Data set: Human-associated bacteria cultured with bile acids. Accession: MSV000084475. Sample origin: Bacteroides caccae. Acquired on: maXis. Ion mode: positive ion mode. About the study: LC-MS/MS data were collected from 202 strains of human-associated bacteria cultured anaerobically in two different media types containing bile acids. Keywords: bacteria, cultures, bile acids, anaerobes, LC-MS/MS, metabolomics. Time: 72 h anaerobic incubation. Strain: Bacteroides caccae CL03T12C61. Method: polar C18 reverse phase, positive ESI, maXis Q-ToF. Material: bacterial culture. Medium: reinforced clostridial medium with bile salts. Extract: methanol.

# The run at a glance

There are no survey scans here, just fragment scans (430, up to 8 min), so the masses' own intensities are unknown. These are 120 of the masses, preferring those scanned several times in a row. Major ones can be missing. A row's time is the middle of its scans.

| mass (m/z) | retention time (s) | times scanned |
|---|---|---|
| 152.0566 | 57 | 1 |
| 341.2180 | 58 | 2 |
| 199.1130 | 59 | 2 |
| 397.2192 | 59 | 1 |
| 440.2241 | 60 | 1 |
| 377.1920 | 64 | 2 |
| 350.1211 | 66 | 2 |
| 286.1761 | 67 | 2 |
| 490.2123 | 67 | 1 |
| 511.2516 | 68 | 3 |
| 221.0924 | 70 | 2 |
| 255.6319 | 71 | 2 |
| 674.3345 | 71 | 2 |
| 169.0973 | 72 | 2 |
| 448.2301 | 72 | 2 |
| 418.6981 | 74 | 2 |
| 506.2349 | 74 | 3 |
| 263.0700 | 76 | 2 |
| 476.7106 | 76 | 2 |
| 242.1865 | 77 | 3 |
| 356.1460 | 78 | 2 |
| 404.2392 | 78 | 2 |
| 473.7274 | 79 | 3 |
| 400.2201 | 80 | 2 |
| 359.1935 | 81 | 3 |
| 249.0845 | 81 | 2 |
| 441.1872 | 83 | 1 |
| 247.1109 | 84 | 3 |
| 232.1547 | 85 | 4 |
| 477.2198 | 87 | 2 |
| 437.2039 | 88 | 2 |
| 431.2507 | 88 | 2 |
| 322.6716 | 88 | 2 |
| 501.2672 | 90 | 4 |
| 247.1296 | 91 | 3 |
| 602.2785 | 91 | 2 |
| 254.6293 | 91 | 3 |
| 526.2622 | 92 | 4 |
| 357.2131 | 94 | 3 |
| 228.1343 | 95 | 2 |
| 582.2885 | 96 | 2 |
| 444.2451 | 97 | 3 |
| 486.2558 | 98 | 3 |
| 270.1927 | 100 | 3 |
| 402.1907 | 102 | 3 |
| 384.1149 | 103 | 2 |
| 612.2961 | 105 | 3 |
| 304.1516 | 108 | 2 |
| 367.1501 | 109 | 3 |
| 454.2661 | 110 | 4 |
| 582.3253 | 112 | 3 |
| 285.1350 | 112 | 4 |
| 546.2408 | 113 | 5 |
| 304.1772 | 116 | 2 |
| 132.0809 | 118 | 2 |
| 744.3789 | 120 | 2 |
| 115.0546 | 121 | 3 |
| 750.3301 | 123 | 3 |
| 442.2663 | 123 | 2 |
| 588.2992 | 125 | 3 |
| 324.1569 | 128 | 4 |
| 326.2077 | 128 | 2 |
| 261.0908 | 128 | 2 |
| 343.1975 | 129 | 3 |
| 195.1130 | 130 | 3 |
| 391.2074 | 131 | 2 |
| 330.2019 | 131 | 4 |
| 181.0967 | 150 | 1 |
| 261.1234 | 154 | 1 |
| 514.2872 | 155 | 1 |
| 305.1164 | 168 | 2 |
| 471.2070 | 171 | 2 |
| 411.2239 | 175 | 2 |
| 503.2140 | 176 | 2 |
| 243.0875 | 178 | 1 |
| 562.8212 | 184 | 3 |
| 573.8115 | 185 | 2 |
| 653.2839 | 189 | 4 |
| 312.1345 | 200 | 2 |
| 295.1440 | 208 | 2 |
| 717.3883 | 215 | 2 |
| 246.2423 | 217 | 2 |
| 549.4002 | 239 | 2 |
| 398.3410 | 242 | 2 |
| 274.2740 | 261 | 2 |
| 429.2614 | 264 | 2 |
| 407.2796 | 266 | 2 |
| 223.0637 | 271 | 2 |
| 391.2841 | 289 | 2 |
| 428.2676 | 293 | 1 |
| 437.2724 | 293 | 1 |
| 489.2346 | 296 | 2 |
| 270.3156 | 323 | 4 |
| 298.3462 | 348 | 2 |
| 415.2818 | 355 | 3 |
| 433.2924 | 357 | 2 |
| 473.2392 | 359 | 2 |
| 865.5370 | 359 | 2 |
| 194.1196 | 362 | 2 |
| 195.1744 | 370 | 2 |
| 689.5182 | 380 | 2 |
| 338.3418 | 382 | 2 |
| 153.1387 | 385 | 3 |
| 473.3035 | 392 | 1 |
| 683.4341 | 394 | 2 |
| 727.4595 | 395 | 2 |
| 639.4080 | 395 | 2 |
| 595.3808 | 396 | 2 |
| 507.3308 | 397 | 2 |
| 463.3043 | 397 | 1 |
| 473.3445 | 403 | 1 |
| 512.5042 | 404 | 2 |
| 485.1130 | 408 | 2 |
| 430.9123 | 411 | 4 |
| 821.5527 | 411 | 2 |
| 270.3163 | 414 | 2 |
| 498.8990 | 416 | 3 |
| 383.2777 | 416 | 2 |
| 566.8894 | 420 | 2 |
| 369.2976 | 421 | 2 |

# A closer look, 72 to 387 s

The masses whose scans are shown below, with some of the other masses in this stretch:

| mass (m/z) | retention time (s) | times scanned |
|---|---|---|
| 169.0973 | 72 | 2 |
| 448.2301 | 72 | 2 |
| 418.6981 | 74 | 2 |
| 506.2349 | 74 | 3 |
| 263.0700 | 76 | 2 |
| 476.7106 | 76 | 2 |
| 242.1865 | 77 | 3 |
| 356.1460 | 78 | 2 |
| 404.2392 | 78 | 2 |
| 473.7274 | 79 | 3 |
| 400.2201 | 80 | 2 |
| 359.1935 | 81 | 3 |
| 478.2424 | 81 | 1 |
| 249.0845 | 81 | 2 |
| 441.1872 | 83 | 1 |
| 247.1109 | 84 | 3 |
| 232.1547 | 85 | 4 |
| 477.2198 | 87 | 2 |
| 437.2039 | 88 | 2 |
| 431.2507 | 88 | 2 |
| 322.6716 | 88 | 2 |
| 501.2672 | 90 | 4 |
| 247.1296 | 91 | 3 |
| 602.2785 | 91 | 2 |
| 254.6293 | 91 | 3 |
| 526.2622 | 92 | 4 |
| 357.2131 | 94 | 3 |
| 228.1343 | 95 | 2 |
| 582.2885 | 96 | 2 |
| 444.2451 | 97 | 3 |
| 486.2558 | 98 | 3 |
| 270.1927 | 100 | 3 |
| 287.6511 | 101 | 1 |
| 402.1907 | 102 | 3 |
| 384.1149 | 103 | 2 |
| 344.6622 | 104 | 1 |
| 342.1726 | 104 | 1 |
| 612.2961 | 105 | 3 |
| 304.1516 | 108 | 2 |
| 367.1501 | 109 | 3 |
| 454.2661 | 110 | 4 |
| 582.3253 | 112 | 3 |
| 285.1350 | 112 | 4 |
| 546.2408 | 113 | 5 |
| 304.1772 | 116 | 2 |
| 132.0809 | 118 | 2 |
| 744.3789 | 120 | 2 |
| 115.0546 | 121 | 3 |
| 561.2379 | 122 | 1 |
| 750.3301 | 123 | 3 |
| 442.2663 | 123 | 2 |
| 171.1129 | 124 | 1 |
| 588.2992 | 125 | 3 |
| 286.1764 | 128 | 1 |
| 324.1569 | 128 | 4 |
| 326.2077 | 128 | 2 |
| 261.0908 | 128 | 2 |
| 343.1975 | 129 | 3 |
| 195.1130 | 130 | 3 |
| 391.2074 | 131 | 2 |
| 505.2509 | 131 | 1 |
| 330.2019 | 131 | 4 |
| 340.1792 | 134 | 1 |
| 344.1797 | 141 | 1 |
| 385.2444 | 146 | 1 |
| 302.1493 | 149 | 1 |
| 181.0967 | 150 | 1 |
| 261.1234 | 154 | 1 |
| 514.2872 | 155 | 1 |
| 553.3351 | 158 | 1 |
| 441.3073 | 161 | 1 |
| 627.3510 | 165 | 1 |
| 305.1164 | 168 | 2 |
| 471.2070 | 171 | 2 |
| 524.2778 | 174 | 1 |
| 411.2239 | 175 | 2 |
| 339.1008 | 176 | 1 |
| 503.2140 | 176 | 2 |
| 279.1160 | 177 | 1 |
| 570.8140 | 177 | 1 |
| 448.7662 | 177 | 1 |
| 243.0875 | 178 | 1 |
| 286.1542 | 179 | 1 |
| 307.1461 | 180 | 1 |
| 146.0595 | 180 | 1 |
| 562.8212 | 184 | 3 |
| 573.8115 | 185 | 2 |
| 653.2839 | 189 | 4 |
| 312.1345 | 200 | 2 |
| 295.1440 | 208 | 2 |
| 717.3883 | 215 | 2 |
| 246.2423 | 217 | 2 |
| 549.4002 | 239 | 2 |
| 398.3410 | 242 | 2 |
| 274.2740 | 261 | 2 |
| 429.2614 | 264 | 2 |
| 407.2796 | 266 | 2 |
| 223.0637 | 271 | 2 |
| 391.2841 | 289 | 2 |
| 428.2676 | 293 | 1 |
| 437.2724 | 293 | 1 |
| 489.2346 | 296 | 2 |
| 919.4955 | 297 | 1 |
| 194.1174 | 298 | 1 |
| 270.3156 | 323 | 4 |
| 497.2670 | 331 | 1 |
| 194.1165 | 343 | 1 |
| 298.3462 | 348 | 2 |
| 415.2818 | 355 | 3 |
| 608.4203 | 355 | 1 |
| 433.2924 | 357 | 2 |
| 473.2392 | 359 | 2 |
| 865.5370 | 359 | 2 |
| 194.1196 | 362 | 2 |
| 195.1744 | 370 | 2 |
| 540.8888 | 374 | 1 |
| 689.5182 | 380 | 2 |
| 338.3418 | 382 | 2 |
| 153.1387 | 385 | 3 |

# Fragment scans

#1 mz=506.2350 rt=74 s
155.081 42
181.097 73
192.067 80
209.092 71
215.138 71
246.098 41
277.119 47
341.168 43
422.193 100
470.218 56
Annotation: Ion formula probably C21H36N3O11+. This scan alone may not settle the call. Estimated probability 0.73.
Peak formulas, by exact mass: m/z 155.081 C7H11N2O2+; m/z 181.097 C9H13N2O2+; m/z 192.067 C13H8N2+•; m/z 209.092 C10H13N2O3+; m/z 215.138 C10H19N2O3+; m/z 246.098 C10H16NO6+; m/z 277.119 C14H17N2O4+; m/z 422.193 C20H28N3O7+

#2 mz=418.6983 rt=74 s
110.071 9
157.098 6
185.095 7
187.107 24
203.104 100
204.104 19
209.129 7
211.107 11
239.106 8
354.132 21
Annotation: Low-mass fragments fit 110.071 C5H8N3+.

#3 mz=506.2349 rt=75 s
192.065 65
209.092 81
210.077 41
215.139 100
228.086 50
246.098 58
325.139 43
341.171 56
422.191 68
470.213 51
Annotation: Ion formula probably C21H36N3O11+. This scan alone may not settle the call. Estimated probability 0.74.
Peak formulas, by exact mass: m/z 192.065 C10H10NO3+; m/z 209.092 C10H13N2O3+; m/z 210.077 C10H12NO4+; m/z 215.139 C10H19N2O3+; m/z 228.086 C10H14NO5+; m/z 246.098 C10H16NO6+; m/z 325.139 C15H21N2O6+ loss of C6H15NO5; m/z 341.171 C16H25N2O6+ loss of C5H11NO5; m/z 422.191 C20H28N3O7+; m/z 470.213 C21H32N3O9+ loss of 2 H2O

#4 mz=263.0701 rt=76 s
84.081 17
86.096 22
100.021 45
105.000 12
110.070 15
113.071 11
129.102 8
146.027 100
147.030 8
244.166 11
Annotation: Low-mass fragments fit 113.071 C5H9N2O+, 110.070 C5H8N3+, 86.096 C5H12N+, 84.081 C5H10N+. Formula candidates: C9H15N2O5S+, score 0.26.

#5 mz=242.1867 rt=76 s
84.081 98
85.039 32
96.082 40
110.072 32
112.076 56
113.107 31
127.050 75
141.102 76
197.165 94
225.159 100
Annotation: Ion formula probably C12H24N3O2+. Estimated probability 0.55.
Peak formulas, by exact mass: m/z 84.081 C5H10N+ loss of C7H14N2O2; m/z 85.039 C3H5N2O+ loss of C9H19NO; m/z 110.072 C5H8N3+ loss of C7H16O2; m/z 112.076 C6H10NO+ loss of C6H14N2O; m/z 113.107 C6H13N2+ loss of C6H11NO2; m/z 127.050 C5H7N2O2+ loss of C7H17N; m/z 141.102 C7H13N2O+ loss of C5H11NO; m/z 197.165 C11H21N2O+ loss of CH3NO; m/z 225.159 C12H21N2O2+ loss of NH3

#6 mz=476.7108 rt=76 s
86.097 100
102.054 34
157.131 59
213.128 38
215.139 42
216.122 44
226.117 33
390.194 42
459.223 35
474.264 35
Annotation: Low-mass fragments fit 86.097 C5H12N+.

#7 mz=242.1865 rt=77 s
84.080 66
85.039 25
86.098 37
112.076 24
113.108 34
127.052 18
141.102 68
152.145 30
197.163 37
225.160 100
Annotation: C12H24N3O2+; most likely C12H23N3O2 as [M+H]+. No structure assigned. Estimated probability 0.70.
Peak formulas, by exact mass: m/z 84.080 C5H10N+ loss of C7H14N2O2; m/z 85.039 C3H5N2O+ loss of C9H19NO; m/z 112.076 C6H10NO+ loss of C6H14N2O; m/z 113.108 C6H13N2+ loss of C6H11NO2; m/z 141.102 C7H13N2O+ loss of C5H11NO; m/z 225.160 C12H21N2O2+ loss of NH3
Chance of each structure for C12H23N3O2 [M+H]+: 0.34 3-(4-aminobutyl)-6-(2-methylpropyl)piperazine-2,5-dione, CC(C)CC1NC(=O)C(CCCCN)NC1=O; 0.12 3-(4-aminobutyl)-6-[(2S)-butan-2-yl]piperazine-2,5-dione, CCC(C)C1NC(=O)C(CCCCN)NC1=O (in silico); 0.54 not listed

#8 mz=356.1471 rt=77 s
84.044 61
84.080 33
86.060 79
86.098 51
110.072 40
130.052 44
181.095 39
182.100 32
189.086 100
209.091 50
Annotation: Ion formula probably C15H22N3O7+. This scan alone may not settle the call. Estimated probability 0.58.
Peak formulas, by exact mass: m/z 84.044 C4H6NO+; m/z 84.080 C5H10N+; m/z 86.060 C4H8NO+; m/z 110.072 C5H8N3+; m/z 130.052 C8H6N2+•; m/z 189.086 C7H13N2O4+ loss of C8H9NO3; m/z 209.091 C10H13N2O3+ loss of C5H9NO4

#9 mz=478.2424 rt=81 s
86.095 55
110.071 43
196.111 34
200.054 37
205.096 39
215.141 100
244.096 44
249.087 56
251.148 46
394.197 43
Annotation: Unassigned.

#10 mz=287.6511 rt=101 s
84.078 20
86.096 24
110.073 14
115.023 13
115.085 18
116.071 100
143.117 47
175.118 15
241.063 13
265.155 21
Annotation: Low-mass fragments fit 86.096 C5H12N+.

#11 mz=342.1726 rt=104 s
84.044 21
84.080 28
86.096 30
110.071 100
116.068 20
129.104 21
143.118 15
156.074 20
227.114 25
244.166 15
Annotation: Low-mass fragments fit 110.071 C5H8N3+, 86.096 C5H12N+, 84.080 C5H10N+, 84.044 C4H6NO+.

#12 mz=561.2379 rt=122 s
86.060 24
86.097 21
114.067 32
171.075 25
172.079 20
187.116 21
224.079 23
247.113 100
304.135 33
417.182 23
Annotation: Low-mass fragments fit 86.097 C5H12N+, 86.060 C4H8NO+.

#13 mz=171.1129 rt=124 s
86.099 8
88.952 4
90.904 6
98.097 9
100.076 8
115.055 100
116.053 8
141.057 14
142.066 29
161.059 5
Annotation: Ion formula probably C8H15N2O2+. Some main peaks are unassigned, so the spectrum may be mixed.

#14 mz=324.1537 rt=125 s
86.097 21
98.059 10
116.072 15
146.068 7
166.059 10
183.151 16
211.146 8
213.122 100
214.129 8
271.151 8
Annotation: Low-mass fragments fit 86.097 C5H12N+.

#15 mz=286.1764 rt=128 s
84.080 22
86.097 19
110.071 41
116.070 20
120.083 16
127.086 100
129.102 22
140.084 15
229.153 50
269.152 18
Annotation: C13H24N3O4+; most likely C13H23N3O4 as [M+H]+. No structure assigned. Estimated probability 0.80.
Peak formulas, by exact mass: m/z 86.097 C5H12N+; m/z 110.071 C5H8N3+ loss of C8H16O4; m/z 116.070 C5H10NO2+ loss of C8H14N2O2; m/z 127.086 C6H11N2O+ loss of C7H13NO3; m/z 129.102 C6H13N2O+ loss of C7H11NO3
Chance of each structure for C13H23N3O4 [M+H]+: 0.11 Gly-Pro-Leu, CC(C)CC(NC(=O)C1CCCN1C(=O)CN)C(=O)O; 0.06 Gly-Pro-Ile, CCC(C)C(NC(=O)C1CCCN1C(=O)CN)C(=O)O; 0.83 not listed

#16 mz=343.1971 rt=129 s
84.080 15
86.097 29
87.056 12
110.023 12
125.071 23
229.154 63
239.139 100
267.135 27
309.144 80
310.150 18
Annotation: C15H27N4O5+; most likely C15H26N4O5 as [M+H]+. No structure assigned. Estimated probability 0.75.
Peak formulas, by exact mass: m/z 84.080 C5H10N+; m/z 86.097 C5H12N+; m/z 87.056 C3H7N2O+; m/z 110.023 C5H4NO2+; m/z 125.071 C6H9N2O+; m/z 229.154 C11H21N2O3+ loss of C4H6N2O2; m/z 239.139 C12H19N2O3+ loss of C3H8N2O2; m/z 267.135 C13H19N2O4+ loss of C2H8N2O

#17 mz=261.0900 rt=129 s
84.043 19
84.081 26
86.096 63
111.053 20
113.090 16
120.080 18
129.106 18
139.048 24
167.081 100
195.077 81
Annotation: Ion formula probably C10H17N2O4S+. Estimated probability 0.53.
Peak formulas, by exact mass: m/z 84.081 C5H10N+ loss of C5H7NO4S; m/z 86.096 C5H12N+ loss of C5H5NO4S; m/z 120.080 C8H10N+ loss of C2H7NO4S; m/z 167.081 C8H11N2O2+ loss of C2H6O2S; m/z 195.077 C9H11N2O3+

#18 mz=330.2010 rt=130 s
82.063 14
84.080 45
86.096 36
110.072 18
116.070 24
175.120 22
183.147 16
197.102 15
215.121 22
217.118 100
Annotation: C15H28N3O5+; most likely C15H27N3O5 as [M+H]+. No structure assigned. This scan alone may not settle the call. Estimated probability 0.74.
Peak formulas, by exact mass: m/z 84.080 C5H10N+; m/z 86.096 C5H12N+; m/z 110.072 C5H8N3+; m/z 116.070 C5H10NO2+; m/z 217.118 C9H17N2O4+ loss of C6H11NO
Chance of each structure for C15H27N3O5 [M+H]+: 0.31 Ile-Pro-Thr, CCC(C)C(N)C(=O)N1CCCC1C(=O)NC(C(=O)O)C(C)O; 0.11 Leu-Pro-Thr, CC(C)CC(N)C(=O)N1CCCC1C(=O)NC(C(=O)O)C(C)O; 0.07 Ile-Thr-Pro, CCC(C)C(N)C(=O)NC(C(=O)N1CCCC1C(=O)O)C(C)O; 0.51 not listed

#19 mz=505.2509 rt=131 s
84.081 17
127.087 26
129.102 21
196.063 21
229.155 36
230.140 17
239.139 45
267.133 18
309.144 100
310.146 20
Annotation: Ion formula probably C21H37N4O10+. This scan alone may not settle the call. Estimated probability 0.75.
Peak formulas, by exact mass: m/z 84.081 C5H10N+; m/z 127.087 C6H11N2O+; m/z 129.102 C6H13N2O+; m/z 196.063 C12H8N2O+•; m/z 229.155 C11H21N2O3+; m/z 230.140 C11H20NO4+; m/z 239.139 C12H19N2O3+; m/z 267.133 C13H19N2O4+; m/z 309.144 C15H21N2O5+ loss of C6H16N2O5

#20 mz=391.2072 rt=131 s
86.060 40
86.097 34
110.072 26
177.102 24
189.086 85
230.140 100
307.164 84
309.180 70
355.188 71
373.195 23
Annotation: C17H31N2O8+; most likely C17H30N2O8 as [M+H]+. No structure assigned. Estimated probability 0.80. Likely class: Carboxylic acids and derivatives.
Peak formulas, by exact mass: m/z 86.060 C4H8NO+; m/z 86.097 C5H12N+; m/z 177.102 C10H13N2O+; m/z 189.086 C7H13N2O4+; m/z 230.140 C11H20NO4+ loss of C6H11NO4; m/z 307.164 C16H23N2O4+; m/z 309.180 C16H25N2O4+; m/z 355.188 C17H27N2O6+ loss of 2 H2O; m/z 373.195 C17H29N2O7+ loss of H2O

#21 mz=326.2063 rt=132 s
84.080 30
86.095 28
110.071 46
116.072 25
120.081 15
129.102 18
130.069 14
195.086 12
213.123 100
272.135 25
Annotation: Ion formula probably C16H28N3O4+. Estimated probability 0.58.
Peak formulas, by exact mass: m/z 84.080 C5H10N+; m/z 110.071 C5H8N3+; m/z 120.081 C8H10N+; m/z 129.102 C6H13N2O+ loss of C10H15NO3; m/z 213.123 C10H17N2O3+ loss of C6H11NO
Chance of each structure for C16H27N3O4 [M+H]+: 0.39 Ile-Pro-Pro, CCC(C)C(N)C(=O)N1CCCC1C(=O)N1CCCC1C(=O)O; 0.10 Leu-Pro-Pro, CC(C)CC(N)C(=O)N1CCCC1C(=O)N1CCCC1C(=O)O; 0.51 not listed

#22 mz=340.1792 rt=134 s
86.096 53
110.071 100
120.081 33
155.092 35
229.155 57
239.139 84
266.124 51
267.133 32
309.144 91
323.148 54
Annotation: Ion formula probably C18H22N5O2+. This scan alone may not settle the call.

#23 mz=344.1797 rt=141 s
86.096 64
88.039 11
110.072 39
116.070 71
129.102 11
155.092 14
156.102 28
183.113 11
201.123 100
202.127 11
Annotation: Tentatively Asp-Ile-Pro, CCC(C)C(NC(=O)C(N)CC(=O)O)C(=O)N1CCCC1C(=O)O or a related isomer (C15H25N3O6, [M+H]+). Estimated probability 0.51. Likely class: Carboxylic acids and derivatives.
Peak formulas, by exact mass: m/z 86.096 C5H12N+; m/z 88.039 C3H6NO2+; m/z 110.072 C5H8N3+; m/z 116.070 C5H10NO2+; m/z 129.102 C6H13N2O+; m/z 156.102 C8H14NO2+ loss of C7H12N2O4; m/z 183.113 C9H15N2O2+ loss of C6H11NO4; m/z 201.123 C9H17N2O3+ loss of C6H9NO3
Chance of each structure for C15H25N3O6 [M+H]+: 0.38 Asp-Ile-Pro, CCC(C)C(NC(=O)C(N)CC(=O)O)C(=O)N1CCCC1C(=O)O; 0.04 Asp-Leu-Pro, CC(C)CC(NC(=O)C(N)CC(=O)O)C(=O)N1CCCC1C(=O)O; 0.58 not listed

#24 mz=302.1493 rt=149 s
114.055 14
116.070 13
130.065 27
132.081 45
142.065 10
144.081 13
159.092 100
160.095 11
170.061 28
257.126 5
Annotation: Likely trp-pro, NC(Cc1c[nH]c2ccccc12)C(=O)N1CCCC1C(=O)O or a close isomer (C16H19N3O3, [M+H]+). Estimated probability 0.83.
Peak formulas, by exact mass: m/z 114.055 C5H8NO2+ loss of C11H12N2O; m/z 116.070 C5H10NO2+ loss of C11H10N2O; m/z 130.065 C9H8N+ loss of C7H12N2O3; m/z 132.081 C9H10N+ loss of C7H10N2O3; m/z 142.065 C10H8N+ loss of C6H12N2O3; m/z 144.081 C10H10N+ loss of C6H10N2O3; m/z 159.092 C10H11N2+ loss of C6H9NO3

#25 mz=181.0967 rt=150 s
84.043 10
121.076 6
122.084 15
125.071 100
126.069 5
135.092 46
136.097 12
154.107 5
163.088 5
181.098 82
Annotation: Composition C9H13N2O2+; not identified further. This scan alone may not settle the call. Estimated probability 0.96.
Peak formulas, by exact mass: m/z 121.076 C7H9N2+ loss of C2H4O2; m/z 122.084 C7H10N2+•; m/z 125.071 C6H9N2O+ loss of C3H4O; m/z 135.092 C8H11N2+ loss of CH2O2; m/z 181.098 C9H13N2O2+ precursor

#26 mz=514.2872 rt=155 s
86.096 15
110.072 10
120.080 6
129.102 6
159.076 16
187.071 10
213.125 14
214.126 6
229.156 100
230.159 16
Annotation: Ion formula probably C23H40N5O8+. Estimated probability 0.67.
Peak formulas, by exact mass: m/z 86.096 C5H12N+; m/z 120.080 C8H10N+; m/z 129.102 C6H13N2O+; m/z 159.076 C6H11N2O3+; m/z 187.071 C7H11N2O4+; m/z 213.125 C10H17N2O3+; m/z 229.156 C11H21N2O3+

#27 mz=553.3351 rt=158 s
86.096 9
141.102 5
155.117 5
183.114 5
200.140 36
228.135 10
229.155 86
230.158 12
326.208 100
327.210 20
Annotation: Tentatively CCC(C)C(NC(=O)C(N)CC(N)=O)C(=O)N1CCCC1C(=O)N1CCCC1C(=O)NC(CC(C)C)C(=O)O or a related isomer (C26H44N6O7, [M+H]+). Estimated probability 0.53. Likely class: Polypeptides.
Peak formulas, by exact mass: m/z 86.096 C5H12N+; m/z 141.102 C7H13N2O+; m/z 155.117 C8H15N2O+; m/z 200.140 C9H18N3O2+; m/z 228.135 C10H18N3O3+; m/z 229.155 C11H21N2O3+; m/z 326.208 C16H28N3O4+

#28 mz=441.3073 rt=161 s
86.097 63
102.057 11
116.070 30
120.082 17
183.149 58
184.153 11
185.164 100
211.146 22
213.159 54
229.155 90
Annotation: C22H41N4O5+; most likely C22H40N4O5 as [M+H]+. No structure assigned. Estimated probability 0.92.
Peak formulas, by exact mass: m/z 86.097 C5H12N+; m/z 116.070 C5H10NO2+; m/z 183.149 C10H19N2O+; m/z 213.159 C11H21N2O2+; m/z 229.155 C11H21N2O3+

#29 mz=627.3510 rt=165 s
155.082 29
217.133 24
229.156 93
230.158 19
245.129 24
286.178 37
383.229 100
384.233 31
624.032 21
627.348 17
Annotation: Tentatively Isoleucine, L-prolyl-phenylalanyl-prolylglycyl-prolyl-, CCC(C)C(NC(=O)C1CCCN1C(=O)CNC(=O)C1CCCN1C(=O)C(Cc1ccccc1)NC(=O)C1CCCN1)C(=O)O or a related isomer (C32H46N6O7, [M+H]+). Estimated probability 0.69. Likely class: Polypeptides.
Peak formulas, by exact mass: m/z 155.082 C7H11N2O2+; m/z 217.133 C13H17N2O+; m/z 229.156 C11H21N2O3+; m/z 245.129 C14H17N2O2+; m/z 383.229 C18H31N4O5+; m/z 627.348 C32H47N6O7+ precursor

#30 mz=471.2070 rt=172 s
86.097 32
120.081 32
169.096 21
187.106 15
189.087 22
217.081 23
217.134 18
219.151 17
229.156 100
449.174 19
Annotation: Low-mass fragments fit 120.081 C8H10N+, 86.097 C5H12N+.

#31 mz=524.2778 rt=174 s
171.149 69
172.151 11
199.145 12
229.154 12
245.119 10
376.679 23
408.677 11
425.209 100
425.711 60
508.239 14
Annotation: No annotation.

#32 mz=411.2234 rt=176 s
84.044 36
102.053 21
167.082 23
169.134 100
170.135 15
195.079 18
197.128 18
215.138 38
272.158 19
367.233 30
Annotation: Ion formula probably C19H31N4O6+. This scan alone may not settle the call. Estimated probability 0.77.
Peak formulas, by exact mass: m/z 84.044 C4H6NO+; m/z 167.082 C8H11N2O2+; m/z 169.134 C9H17N2O+; m/z 195.079 C12H9N3+•; m/z 197.128 C10H17N2O2+; m/z 215.138 C10H19N2O3+ loss of C9H12N2O3; m/z 367.233 C18H31N4O4+ loss of CO2

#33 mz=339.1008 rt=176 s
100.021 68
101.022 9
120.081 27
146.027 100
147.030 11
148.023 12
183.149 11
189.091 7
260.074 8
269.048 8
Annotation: C15H19N2O5S+; most likely C15H18N2O5S as [M+H]+. No structure assigned. This scan alone may not settle the call. Estimated probability 0.74.
Peak formulas, by exact mass: m/z 100.021 C4H6NS+; m/z 120.081 C8H10N+; m/z 146.027 C5H8NO2S+ loss of C10H11NO3; m/z 189.091 C12H13O2+ loss of C3H6N2O3S; m/z 260.074 C14H14NO2S+ loss of CH5NO3; m/z 269.048 C12H13O5S+ loss of C3H6N2

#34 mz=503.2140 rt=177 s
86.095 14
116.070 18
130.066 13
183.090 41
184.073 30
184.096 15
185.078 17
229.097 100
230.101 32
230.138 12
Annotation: Low-mass fragments fit 116.070 C5H10NO2+.

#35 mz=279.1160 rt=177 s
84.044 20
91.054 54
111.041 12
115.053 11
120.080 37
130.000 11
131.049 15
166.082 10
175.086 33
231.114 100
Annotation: Ion formula probably C14H19N2O2S+. Estimated probability 0.57.
Peak formulas, by exact mass: m/z 84.044 C4H6NO+ loss of C10H13NOS; m/z 91.054 C7H7+ loss of C7H12N2O2S; m/z 115.053 C9H7+ loss of C5H12N2O2S; m/z 120.080 C8H10N+ loss of C6H9NO2S; m/z 131.049 C9H7O+ loss of C5H12N2OS; m/z 175.086 C10H11N2O+ loss of C4H8OS; m/z 231.114 C13H15N2O2+ loss of CH4S
Chance of each structure for C14H18N2O2S [M+H]+: 0.05 3-benzyl-6-(2-methylsulfanylethyl)piperazine-2,5-dione, CSCCC1NC(=O)C(Cc2ccccc2)NC1=O (in silico); 0.05 CSCCCN1C(=O)NC(=O)C1(C)c1ccccc1; 0.03 CSCCN1CC(=O)NC(C)(c2ccccc2)C1=O; 0.03 CSCCN1C(=O)CNC(=O)C1(C)c1ccccc1; 0.84 not listed

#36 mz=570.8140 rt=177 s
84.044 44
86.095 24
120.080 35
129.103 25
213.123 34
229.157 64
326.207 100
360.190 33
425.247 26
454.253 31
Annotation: Low-mass fragments fit 129.103 C6H13N2O+, 120.080 C8H10N+, 84.044 C4H6NO+.

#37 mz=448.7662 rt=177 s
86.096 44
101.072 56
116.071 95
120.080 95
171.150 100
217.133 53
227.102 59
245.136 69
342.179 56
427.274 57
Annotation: Low-mass fragments fit 171.150 C9H19N2O+, 120.080 C8H10N+, 116.071 C5H10NO2+, 101.072 C4H9N2O+, 86.096 C5H12N+.

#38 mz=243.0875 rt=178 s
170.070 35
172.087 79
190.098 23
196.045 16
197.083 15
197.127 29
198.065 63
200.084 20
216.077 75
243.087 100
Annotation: [M+H]+ of C12H10N4O2; best candidate, uncertain: lumichrome, Cc1cc2nc3[nH]c(=O)[nH]c(=O)c3nc2cc1C. Estimated probability 0.56. Likely class: Pteridines and derivatives.
Peak formulas, by exact mass: m/z 170.070 C10H8N3+ loss of C2H3NO2; m/z 172.087 C10H10N3+ loss of C2HNO2; m/z 198.065 C11H8N3O+ loss of CH3NO; m/z 216.077 C11H10N3O2+ loss of HCN; m/z 243.087 C12H11N4O2+ precursor
Chance of each structure for C12H10N4O2 [M+H]+: 0.56 lumichrome, Cc1cc2nc3[nH]c(=O)[nH]c(=O)c3nc2cc1C; 0.03 7,9-dimethyl-1H-benzo[g]pteridine-2,4-dione, Cc1cc(C)c2nc3[nH]c(=O)[nH]c(=O)c3nc2c1; 0.41 not listed

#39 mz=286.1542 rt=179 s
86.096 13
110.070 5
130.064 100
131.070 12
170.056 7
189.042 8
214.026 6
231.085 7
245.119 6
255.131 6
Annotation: C16H20N3O2+; most likely C16H19N3O2 as [M+H]+. No structure assigned. This scan alone may not settle the call. Estimated probability 0.86.
Peak formulas, by exact mass: m/z 86.096 C5H12N+; m/z 110.070 C5H8N3+ loss of C11H12O2; m/z 130.064 C9H8N+ loss of C7H12N2O2

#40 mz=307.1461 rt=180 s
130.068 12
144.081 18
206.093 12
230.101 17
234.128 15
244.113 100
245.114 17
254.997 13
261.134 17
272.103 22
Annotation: Ion formula probably C19H19N2O2+. This scan alone may not settle the call. Some main peaks are unassigned, so the spectrum may be mixed.

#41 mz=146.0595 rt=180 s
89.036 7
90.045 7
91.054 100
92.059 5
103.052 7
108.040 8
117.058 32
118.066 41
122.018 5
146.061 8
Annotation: Composition C9H8NO+; not identified further. Estimated probability 0.97. Likely class: Indoles and derivatives. This scan alone may not settle the call.
Peak formulas, by exact mass: m/z 91.054 C7H7+ loss of C2HNO; m/z 117.058 C8H7N+•; m/z 146.061 C9H8NO+ precursor

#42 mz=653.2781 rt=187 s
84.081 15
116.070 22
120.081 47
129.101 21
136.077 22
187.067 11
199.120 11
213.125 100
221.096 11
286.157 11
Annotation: Low-mass fragments fit 120.081 C8H10N+, 116.070 C5H10NO2+, 84.081 C5H10N+.

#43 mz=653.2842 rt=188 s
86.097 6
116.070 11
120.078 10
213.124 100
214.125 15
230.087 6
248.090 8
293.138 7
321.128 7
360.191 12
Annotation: Formula C36H39F3N2O6 ([M+H]+), rings plus double bonds: 17. No structure assigned.
Peak formulas, by exact mass: m/z 86.097 C5H12N+; m/z 116.070 C5H10NO2+; m/z 248.090 C11H13F3NO2+

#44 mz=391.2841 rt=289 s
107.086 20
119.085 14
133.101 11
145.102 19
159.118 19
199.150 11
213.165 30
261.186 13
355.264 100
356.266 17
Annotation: Putatively cholic acid (C24H40O5, [M+H-H2O]+): CC(CCC(=O)O)C1CCC2C3C(O)CC4CC(O)CCC4(C)C3CC(O)C12C Ambiguous: Cygnocholic acid (CC(CCC(=O)O)C1CC(O)C2C3C(O)CC4CC(O)CCC4(C)C3CCC12C) fits too.
Peak formulas, by exact mass: m/z 107.086 C8H11+; m/z 119.085 C9H11+; m/z 133.101 C10H13+; m/z 213.165 C16H21+ loss of C8H18O4; m/z 261.186 C17H25O2+ loss of C7H14O2; m/z 355.264 C24H35O2+ loss of 2 H2O

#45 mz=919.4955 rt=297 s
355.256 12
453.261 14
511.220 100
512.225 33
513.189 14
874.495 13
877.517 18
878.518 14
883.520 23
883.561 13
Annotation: Precursor loses HCl to 883.520.

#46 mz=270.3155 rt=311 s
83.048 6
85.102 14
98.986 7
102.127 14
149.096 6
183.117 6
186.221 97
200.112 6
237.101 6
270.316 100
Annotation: Composition C18H40N+; not identified further. Estimated probability 0.99. Likely class: Organonitrogen compounds.
Peak formulas, by exact mass: m/z 102.127 C6H16N+ loss of C12H24; m/z 186.221 C12H28N+ loss of C6H12; m/z 270.316 C18H40N+ precursor

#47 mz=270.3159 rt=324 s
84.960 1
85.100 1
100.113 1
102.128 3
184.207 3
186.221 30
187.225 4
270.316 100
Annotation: Composition C18H40N+; not identified further. Estimated probability 1.00. Likely class: Organonitrogen compounds.
Peak formulas, by exact mass: m/z 102.128 C6H16N+ loss of C12H24; m/z 186.221 C12H28N+ loss of C6H12; m/z 270.316 C18H40N+ precursor

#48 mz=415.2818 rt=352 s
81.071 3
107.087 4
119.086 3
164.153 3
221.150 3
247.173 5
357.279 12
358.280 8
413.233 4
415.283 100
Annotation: Composition C24H40NaO4+; not identified further. Estimated probability 0.99.
Peak formulas, by exact mass: m/z 81.071 C6H9+; m/z 119.086 C9H11+; m/z 221.150 C12H22NaO2+ loss of C12H18O2; m/z 357.279 C24H37O2+; m/z 415.283 C24H40NaO4+ precursor
Chance of each structure for C24H40O4 [M+Na]+: 0.10 Deoxycholic acid, CC(CCC(=O)O)C1CCC2C3CCC4CC(O)CCC4(C)C3CC(O)C12C; 0.05 ChenoDeoxyCholic acid, CC(CCC(=O)O)C1CCC2C3C(O)CC4CC(O)CCC4(C)C3CCC12C; 0.05 1beta,3alpha-Dihydroxy-5beta-cholan-24-oic Acid, CC(CCC(=O)O)C1CCC2C3CCC4CC(O)CC(O)C4(C)C3CCC12C; 0.04 Hyodeoxycholic acid, CC(CCC(=O)O)C1CCC2C3CC(O)C4CC(O)CCC4(C)C3CCC12C; 0.76 not listed

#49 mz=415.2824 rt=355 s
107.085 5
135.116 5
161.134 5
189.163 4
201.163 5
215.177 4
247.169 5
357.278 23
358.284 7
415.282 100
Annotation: Composition C24H40NaO4+; not identified further. Estimated probability 1.00. Likely class: Steroids and steroid derivatives.
Peak formulas, by exact mass: m/z 107.085 C8H11+; m/z 135.116 C10H15+; m/z 189.163 C14H21+; m/z 201.163 C15H21+; m/z 247.169 C16H23O2+ loss of C8H17NaO2; m/z 415.282 C24H40NaO4+ precursor

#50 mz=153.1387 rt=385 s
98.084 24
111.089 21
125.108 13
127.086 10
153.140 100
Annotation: Composition C9H17N2+; not identified further. Estimated probability 1.00.
Peak formulas, by exact mass: m/z 125.108 C7H13N2+ loss of C2H4; m/z 153.140 C9H17N2+ precursor

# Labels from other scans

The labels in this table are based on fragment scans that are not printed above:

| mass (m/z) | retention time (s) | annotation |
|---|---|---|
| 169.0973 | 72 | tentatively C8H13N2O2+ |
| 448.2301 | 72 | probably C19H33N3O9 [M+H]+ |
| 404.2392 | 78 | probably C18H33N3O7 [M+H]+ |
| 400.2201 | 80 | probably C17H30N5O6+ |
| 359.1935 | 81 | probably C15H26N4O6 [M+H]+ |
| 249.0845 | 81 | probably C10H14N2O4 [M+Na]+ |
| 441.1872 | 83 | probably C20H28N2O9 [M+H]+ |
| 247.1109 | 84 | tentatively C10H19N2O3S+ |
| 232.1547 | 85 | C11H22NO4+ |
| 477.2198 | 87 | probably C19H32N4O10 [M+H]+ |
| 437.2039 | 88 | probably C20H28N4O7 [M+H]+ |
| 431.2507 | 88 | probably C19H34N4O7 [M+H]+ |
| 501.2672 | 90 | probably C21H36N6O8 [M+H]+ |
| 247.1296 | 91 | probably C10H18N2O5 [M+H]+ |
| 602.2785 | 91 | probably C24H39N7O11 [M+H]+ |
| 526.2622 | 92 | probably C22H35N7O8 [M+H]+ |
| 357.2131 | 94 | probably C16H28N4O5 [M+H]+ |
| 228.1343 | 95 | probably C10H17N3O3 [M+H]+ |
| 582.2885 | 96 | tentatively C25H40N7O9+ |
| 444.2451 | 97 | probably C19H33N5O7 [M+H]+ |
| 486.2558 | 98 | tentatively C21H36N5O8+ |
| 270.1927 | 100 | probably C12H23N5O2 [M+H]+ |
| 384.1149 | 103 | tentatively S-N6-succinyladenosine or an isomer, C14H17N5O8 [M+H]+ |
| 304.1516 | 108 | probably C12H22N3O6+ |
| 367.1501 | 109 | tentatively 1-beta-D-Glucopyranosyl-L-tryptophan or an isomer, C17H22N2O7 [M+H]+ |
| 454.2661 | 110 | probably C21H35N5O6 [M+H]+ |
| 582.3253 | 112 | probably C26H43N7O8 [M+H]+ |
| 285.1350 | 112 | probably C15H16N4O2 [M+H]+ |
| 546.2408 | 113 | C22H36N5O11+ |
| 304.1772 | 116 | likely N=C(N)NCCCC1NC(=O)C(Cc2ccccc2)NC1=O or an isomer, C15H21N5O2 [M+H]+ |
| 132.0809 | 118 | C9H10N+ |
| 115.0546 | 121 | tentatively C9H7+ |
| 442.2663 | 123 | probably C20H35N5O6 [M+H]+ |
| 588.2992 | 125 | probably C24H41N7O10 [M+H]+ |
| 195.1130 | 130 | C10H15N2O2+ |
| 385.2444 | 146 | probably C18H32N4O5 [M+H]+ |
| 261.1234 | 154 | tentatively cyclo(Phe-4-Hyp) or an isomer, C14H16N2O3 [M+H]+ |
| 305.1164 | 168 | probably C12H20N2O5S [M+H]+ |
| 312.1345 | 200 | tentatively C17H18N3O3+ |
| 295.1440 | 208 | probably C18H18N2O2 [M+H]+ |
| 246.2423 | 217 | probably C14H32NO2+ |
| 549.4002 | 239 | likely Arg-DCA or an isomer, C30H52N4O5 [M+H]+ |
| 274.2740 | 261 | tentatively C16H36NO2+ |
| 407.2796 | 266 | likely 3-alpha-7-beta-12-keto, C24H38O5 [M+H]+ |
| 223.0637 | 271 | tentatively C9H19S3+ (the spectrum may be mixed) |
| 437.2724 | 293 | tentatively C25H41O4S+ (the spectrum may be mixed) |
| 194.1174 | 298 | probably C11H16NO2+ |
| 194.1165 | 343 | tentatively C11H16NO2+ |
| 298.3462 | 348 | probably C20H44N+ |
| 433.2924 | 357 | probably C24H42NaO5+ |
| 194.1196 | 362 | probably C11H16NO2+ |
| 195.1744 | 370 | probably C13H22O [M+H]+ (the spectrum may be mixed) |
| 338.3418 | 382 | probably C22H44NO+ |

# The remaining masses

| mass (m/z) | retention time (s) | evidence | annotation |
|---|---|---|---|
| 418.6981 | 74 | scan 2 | no label |
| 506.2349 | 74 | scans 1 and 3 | tentatively C21H36N3O11+ |
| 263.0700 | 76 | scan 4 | no label |
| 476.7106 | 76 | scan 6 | no label |
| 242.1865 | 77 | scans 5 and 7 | probably C12H23N3O2 [M+H]+ |
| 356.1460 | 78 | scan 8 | tentatively C15H22N3O7+ |
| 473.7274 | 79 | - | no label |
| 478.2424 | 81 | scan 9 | no label |
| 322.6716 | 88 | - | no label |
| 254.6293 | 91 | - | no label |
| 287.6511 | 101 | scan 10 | no label |
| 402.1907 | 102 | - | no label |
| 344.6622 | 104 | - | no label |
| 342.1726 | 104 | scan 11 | no label |
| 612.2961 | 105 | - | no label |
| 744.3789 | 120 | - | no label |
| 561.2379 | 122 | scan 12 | no label |
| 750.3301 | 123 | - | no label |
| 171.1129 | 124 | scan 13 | tentatively C8H15N2O2+ (the spectrum may be mixed) |
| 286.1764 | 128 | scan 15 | probably C13H23N3O4 [M+H]+ |
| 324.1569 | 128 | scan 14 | no label |
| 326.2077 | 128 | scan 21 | tentatively C16H28N3O4+ |
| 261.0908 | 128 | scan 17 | tentatively C10H17N2O4S+ |
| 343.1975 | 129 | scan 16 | probably C15H26N4O5 [M+H]+ |
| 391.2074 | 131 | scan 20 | probably C17H30N2O8 [M+H]+ |
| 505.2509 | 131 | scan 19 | tentatively C21H37N4O10+ |
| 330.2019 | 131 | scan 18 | probably C15H27N3O5 [M+H]+ |
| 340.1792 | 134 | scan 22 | tentatively C18H22N5O2+ |
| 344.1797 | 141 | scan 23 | tentatively Asp-Ile-Pro or an isomer, C15H25N3O6 [M+H]+ |
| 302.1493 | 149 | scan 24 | likely trp-pro or an isomer, C16H19N3O3 [M+H]+ |
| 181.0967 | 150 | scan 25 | probably C9H13N2O2+ |
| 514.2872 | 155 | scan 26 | tentatively C23H40N5O8+ |
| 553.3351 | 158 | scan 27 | tentatively CCC(C)C(NC(=O)C(N)CC(N)=O)C(=O)N1CCCC1C(=O)N1CCCC1C(=O)NC(CC(C)C)C(=O)O or an isomer, C26H44N6O7 [M+H]+ |
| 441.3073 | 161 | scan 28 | probably C22H40N4O5 [M+H]+ |
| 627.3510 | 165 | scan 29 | tentatively Isoleucine, L-prolyl-phenylalanyl-prolylglycyl-prolyl- or an isomer, C32H46N6O7 [M+H]+ |
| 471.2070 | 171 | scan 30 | no label |
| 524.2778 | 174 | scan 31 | no label |
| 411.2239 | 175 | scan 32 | tentatively C19H31N4O6+ |
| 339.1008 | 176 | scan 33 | probably C15H18N2O5S [M+H]+ |
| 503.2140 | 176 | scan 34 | no label |
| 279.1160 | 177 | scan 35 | tentatively C14H19N2O2S+ |
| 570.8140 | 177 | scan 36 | no label |
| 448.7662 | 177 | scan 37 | no label |
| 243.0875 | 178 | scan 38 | tentatively lumichrome, C12H10N4O2 [M+H]+ |
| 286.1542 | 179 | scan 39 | probably C16H19N3O2 [M+H]+ |
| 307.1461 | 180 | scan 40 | tentatively C19H19N2O2+ (the spectrum may be mixed) |
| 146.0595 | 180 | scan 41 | probably C9H8NO+ |
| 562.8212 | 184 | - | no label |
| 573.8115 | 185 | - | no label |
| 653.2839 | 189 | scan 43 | probably C36H39F3N2O6 [M+H]+ |
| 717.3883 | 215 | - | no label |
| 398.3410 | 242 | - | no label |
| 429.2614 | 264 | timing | probably [M+Na]+ of the molecule that gives 407.2796 (likely 3-alpha-7-beta-12-keto) |
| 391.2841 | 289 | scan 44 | putatively cholic acid or an isomer, C24H40O5 [M+H-H2O]+ |
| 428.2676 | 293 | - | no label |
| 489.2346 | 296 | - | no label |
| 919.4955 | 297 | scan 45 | no label |
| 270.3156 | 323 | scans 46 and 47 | C18H40N+ |
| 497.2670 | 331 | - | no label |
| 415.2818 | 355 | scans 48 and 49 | C24H40NaO4+ |
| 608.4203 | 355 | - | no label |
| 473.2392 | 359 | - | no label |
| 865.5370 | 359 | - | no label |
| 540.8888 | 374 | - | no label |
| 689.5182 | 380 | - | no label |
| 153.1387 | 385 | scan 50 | C9H17N2+ |

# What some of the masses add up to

- At 266 s, 2 masses probably come from one molecule, likely 3-alpha-7-beta-12-keto (C24H38O5): 407.2796 [M+H]+ and 429.2614 [M+Na]+.